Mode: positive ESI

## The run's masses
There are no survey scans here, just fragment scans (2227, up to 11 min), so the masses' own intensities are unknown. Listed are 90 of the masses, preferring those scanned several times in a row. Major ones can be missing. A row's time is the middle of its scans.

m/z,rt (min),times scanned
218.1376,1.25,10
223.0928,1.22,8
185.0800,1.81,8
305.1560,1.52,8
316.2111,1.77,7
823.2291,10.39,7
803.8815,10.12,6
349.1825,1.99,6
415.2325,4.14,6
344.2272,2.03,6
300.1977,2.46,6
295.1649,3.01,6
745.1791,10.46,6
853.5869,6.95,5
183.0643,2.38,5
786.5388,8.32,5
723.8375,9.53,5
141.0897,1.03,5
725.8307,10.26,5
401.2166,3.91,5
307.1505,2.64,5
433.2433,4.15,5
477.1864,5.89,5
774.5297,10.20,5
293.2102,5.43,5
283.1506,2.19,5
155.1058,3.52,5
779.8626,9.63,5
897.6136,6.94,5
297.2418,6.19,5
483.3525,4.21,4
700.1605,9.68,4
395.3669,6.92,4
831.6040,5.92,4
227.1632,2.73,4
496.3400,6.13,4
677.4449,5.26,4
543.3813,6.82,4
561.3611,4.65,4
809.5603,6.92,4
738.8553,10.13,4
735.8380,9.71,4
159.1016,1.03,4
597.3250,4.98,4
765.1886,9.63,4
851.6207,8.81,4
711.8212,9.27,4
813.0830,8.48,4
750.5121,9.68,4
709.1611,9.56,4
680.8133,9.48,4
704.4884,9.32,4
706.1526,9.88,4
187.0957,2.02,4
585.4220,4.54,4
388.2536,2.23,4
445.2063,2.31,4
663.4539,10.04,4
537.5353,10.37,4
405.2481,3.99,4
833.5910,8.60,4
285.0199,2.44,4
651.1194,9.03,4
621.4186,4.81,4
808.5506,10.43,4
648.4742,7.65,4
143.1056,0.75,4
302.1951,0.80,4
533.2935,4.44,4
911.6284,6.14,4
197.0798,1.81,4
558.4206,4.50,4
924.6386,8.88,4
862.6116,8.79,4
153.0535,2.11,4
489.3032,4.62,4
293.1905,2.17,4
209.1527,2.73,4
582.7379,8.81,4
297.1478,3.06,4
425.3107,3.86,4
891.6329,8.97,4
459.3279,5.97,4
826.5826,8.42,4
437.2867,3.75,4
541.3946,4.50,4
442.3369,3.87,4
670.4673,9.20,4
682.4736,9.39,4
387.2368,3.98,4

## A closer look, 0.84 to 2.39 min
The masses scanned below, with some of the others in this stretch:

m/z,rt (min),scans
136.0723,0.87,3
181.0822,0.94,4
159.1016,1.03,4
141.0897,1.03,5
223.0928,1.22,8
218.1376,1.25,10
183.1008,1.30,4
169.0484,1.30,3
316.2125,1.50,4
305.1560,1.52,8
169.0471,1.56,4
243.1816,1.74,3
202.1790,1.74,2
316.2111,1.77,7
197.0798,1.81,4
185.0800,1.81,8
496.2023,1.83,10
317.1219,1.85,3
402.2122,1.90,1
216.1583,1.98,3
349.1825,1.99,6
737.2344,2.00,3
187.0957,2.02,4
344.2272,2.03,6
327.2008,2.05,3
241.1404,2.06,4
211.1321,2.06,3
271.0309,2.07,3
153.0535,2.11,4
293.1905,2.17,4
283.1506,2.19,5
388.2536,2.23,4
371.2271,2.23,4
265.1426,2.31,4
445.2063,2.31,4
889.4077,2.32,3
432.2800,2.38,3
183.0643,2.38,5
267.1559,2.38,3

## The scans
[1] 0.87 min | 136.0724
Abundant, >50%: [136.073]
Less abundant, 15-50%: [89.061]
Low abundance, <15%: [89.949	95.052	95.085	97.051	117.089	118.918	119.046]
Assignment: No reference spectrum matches. Formula: undetermined. Mass differences fit NH3 to 119.046.

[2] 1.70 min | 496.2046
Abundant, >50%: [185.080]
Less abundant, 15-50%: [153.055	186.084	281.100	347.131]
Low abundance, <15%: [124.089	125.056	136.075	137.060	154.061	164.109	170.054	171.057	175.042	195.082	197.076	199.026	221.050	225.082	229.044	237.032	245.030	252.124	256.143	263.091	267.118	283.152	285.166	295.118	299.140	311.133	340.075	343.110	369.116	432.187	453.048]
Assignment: C20H34NO13+; most likely C20H30O13 as [M+NH4]+. No structure assigned. This scan alone may not settle the call. Confidence 0.87.

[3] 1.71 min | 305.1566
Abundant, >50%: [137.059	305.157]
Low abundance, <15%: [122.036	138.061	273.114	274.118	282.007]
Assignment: Tentatively Hexaethylene glycol, OCCOCCOCCOCCOCCOCCO (C12H26O7, [M+Na]+). This ion alone may not settle the call. Confidence 0.54.

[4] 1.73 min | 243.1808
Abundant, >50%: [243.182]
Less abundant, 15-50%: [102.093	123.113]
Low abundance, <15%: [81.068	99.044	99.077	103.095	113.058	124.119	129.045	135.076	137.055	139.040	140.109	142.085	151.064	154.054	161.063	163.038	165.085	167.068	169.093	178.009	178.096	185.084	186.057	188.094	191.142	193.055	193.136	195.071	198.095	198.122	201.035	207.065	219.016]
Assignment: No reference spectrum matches. Formula: undetermined. Mass differences fit C2H7N to 198.122.

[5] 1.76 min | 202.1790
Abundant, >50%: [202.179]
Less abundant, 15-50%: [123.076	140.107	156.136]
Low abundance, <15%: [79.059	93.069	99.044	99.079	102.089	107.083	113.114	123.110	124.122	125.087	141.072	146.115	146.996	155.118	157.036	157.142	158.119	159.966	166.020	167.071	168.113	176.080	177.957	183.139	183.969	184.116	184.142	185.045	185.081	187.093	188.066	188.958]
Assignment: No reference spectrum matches. Formula: undetermined.

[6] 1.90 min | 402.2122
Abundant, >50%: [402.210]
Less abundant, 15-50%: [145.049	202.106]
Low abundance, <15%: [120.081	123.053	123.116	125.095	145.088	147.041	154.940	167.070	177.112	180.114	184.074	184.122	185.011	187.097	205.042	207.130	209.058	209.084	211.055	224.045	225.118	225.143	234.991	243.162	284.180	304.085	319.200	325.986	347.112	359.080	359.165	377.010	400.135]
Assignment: C19H32NO8+; most likely C19H31NO8 as [M+H]+. No structure assigned. This scan alone may not settle the call. Confidence 0.92.
Possible structures for C19H31NO8 [M+H]+ (probability): 0.20 CC1(C)CC(OC(=O)CCC(=O)O)CC(C)(C)N1CCOC(=O)CCC(=O)O (in silico) | 0.80 other

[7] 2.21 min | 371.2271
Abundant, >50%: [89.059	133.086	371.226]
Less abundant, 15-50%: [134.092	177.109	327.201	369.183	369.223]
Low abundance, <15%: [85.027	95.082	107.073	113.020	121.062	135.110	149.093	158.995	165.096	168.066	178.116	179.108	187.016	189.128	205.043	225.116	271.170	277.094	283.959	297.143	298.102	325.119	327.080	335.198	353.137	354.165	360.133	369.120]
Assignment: Peaks explained: 327.201 C14H31O8+, 133.086 C6H13O3+, 89.059 C4H9O2+. Best ion formula, uncertain: C16H35O9+. Confidence 0.83.

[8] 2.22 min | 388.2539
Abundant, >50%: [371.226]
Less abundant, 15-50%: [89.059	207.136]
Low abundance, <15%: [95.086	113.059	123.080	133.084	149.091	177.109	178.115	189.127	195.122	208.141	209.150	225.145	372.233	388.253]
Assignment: Tentatively Octaethylene glycol, OCCOCCOCCOCCOCCOCCOCCOCCO (C16H34O9, [M+NH4]+). This scan alone may not settle the call. Confidence 0.56.
Possible structures for C16H34O9 [M+NH4]+ (probability): 0.56 Octaethylene glycol, OCCOCCOCCOCCOCCOCCOCCOCCO | 0.44 other

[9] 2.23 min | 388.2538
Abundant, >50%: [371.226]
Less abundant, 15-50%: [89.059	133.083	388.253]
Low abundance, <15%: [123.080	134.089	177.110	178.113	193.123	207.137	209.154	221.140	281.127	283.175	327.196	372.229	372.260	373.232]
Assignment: Tentatively Octaethylene glycol, OCCOCCOCCOCCOCCOCCOCCOCCO (C16H34O9, [M+NH4]+). This scan alone may not settle the call. Confidence 0.56.
Possible structures for C16H34O9 [M+NH4]+ (probability): 0.56 Octaethylene glycol, OCCOCCOCCOCCOCCOCCOCCOCCO | 0.44 other

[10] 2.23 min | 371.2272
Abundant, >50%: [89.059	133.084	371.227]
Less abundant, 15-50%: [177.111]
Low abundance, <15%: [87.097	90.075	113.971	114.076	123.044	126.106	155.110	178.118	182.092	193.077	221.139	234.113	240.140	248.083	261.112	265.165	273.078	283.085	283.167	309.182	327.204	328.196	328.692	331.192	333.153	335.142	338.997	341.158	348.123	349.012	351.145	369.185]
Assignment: Comes out with scan 8, and together they fit one molecule, C16H34O9, as [M+NH4]+ there and [M+H]+ here. That would make the ion C16H35O9+.

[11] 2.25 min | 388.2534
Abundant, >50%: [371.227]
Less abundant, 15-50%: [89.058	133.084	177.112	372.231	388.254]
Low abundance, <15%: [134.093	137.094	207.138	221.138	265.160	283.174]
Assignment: Likely Octaethylene glycol, OCCOCCOCCOCCOCCOCCOCCOCCO (C16H34O9, [M+NH4]+). This scan alone may not settle the call. Confidence 0.78.
Possible structures for C16H34O9 [M+NH4]+ (probability): 0.78 Octaethylene glycol, OCCOCCOCCOCCOCCOCCOCCOCCO | 0.22 other

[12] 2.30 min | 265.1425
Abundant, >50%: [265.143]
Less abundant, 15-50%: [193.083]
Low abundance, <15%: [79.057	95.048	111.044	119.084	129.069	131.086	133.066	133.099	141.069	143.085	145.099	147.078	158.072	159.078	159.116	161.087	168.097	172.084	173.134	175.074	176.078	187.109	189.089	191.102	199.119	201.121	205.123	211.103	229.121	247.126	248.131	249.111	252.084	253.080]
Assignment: Composition C15H21O4+; not identified further. This scan alone may not settle the call.

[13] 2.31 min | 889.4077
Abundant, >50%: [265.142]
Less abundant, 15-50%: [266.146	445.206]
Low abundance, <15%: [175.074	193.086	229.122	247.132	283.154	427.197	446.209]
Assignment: Fragments: 445.206 C21H33O10+, 265.142 C15H21O4+, 247.132 C15H19O3+. Best ion formula, uncertain: C42H65O20+. Confidence 0.68.

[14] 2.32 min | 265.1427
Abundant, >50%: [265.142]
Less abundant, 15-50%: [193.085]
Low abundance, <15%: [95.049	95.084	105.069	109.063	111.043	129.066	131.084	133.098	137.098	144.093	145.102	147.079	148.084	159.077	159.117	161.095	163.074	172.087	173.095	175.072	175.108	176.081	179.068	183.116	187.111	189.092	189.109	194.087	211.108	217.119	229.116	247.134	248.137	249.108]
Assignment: Composition C15H21O4+; not identified further. This scan alone may not settle the call.

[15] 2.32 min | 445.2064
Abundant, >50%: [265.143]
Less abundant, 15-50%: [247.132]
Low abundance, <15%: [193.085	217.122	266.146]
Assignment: Assigned product ions: 265.143 C15H21O4+, 247.132 C15H19O3+, 217.122 C14H17O2+, 193.085 C11H13O3+. [M+H]+ of C21H32O10; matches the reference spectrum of CC(C=CC1(O)C2(C)COC1(C)CC(OC1OC(CO)C(O)C(O)C1O)C2)=CC(=O)O. Isomers are not excluded.

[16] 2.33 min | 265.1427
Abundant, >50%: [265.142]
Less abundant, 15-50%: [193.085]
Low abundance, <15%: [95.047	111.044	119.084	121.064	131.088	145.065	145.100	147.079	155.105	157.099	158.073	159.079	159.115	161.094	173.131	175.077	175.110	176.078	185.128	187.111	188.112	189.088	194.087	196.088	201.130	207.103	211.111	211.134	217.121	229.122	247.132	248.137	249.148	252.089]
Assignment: Composition C15H21O4+; not identified further. This scan alone may not settle the call.

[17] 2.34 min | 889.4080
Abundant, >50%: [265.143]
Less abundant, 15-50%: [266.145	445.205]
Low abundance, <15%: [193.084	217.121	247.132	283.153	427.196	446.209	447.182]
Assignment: Comes out with scan 15, and together they fit one molecule, C21H32O10, as [M+H]+ there and [2M+H]+ here. So this ion is probably C42H65O20+.

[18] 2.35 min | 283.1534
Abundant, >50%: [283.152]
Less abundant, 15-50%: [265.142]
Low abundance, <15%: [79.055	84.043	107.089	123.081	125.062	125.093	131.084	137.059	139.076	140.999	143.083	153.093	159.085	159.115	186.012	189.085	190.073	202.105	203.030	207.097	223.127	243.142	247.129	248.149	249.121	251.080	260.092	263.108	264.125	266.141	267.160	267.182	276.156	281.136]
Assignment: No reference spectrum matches. Formula: undetermined. Mass differences fit H2O to 265.142. Low-mass fragments fit 139.076 C8H11O2+, 123.081 C8H11O+, 79.055 C6H7+.

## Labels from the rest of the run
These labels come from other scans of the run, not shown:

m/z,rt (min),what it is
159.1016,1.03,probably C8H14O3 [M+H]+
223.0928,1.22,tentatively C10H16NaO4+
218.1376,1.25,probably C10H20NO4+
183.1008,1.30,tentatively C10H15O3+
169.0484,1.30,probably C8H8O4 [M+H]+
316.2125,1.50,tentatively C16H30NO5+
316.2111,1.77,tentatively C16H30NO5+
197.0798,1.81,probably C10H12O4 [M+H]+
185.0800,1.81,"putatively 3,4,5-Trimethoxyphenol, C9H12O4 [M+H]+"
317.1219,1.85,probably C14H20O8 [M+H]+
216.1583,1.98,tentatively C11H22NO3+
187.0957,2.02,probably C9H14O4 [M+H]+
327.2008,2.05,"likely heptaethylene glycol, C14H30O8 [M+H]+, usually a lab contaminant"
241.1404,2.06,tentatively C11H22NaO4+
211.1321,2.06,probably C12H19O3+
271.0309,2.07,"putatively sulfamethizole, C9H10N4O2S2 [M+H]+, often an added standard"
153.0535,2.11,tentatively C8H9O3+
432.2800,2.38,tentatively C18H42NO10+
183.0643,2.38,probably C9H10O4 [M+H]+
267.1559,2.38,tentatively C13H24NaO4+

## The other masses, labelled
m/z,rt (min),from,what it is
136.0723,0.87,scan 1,no label
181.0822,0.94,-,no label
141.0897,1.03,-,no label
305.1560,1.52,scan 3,"tentatively Hexaethylene glycol, C12H26O7 [M+Na]+, usually a lab contaminant"
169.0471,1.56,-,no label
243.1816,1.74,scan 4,no label
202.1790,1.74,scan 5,no label
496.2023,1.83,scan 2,probably C20H30O13 [M+NH4]+
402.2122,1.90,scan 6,probably C19H31NO8 [M+H]+
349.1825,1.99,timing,"probably [M+Na]+ of the molecule that gives 327.2008 (likely heptaethylene glycol), usually a lab contaminant"
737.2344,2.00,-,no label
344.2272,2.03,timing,"probably [M+NH4]+ of the molecule that gives 327.2008 (likely heptaethylene glycol), usually a lab contaminant"
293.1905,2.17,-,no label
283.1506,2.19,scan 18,no label
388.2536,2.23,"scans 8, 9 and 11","likely Octaethylene glycol, C16H34O9 [M+NH4]+, usually a lab contaminant"
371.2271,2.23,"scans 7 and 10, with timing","probably [M+H]+ of the molecule that gives 388.2536 (likely Octaethylene glycol), usually a lab contaminant"
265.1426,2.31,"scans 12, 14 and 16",probably C15H21O4+
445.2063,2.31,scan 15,"putatively CC(C=CC1(O)C2(C)COC1(C)CC(OC1OC(CO)C(O)C(O)C1O)C2)=CC(=O)O or an isomer, C21H32O10 [M+H]+"
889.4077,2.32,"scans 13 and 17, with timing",probably [2M+H]+ of the molecule that gives 445.2063 (C21H32O10)

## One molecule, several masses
- At 2.05 min, 3 masses probably come from one molecule, likely heptaethylene glycol (C14H30O8), usually a lab contaminant: 327.2008 [M+H]+, 349.1825 [M+Na]+ and 344.2272 [M+NH4]+.
- At 2.23 min, 2 masses probably come from one molecule, likely Octaethylene glycol (C16H34O9), usually a lab contaminant: 388.2536 [M+NH4]+ and 371.2271 [M+H]+.
- At 2.31 min, 2 masses probably come from one molecule, putatively CC(C=CC1(O)C2(C)COC1(C)CC(OC1OC(CO)C(O)C(O)C1O)C2)=CC(=O)O or an isomer (C21H32O10): 445.2063 [M+H]+ and 889.4077 [2M+H]+.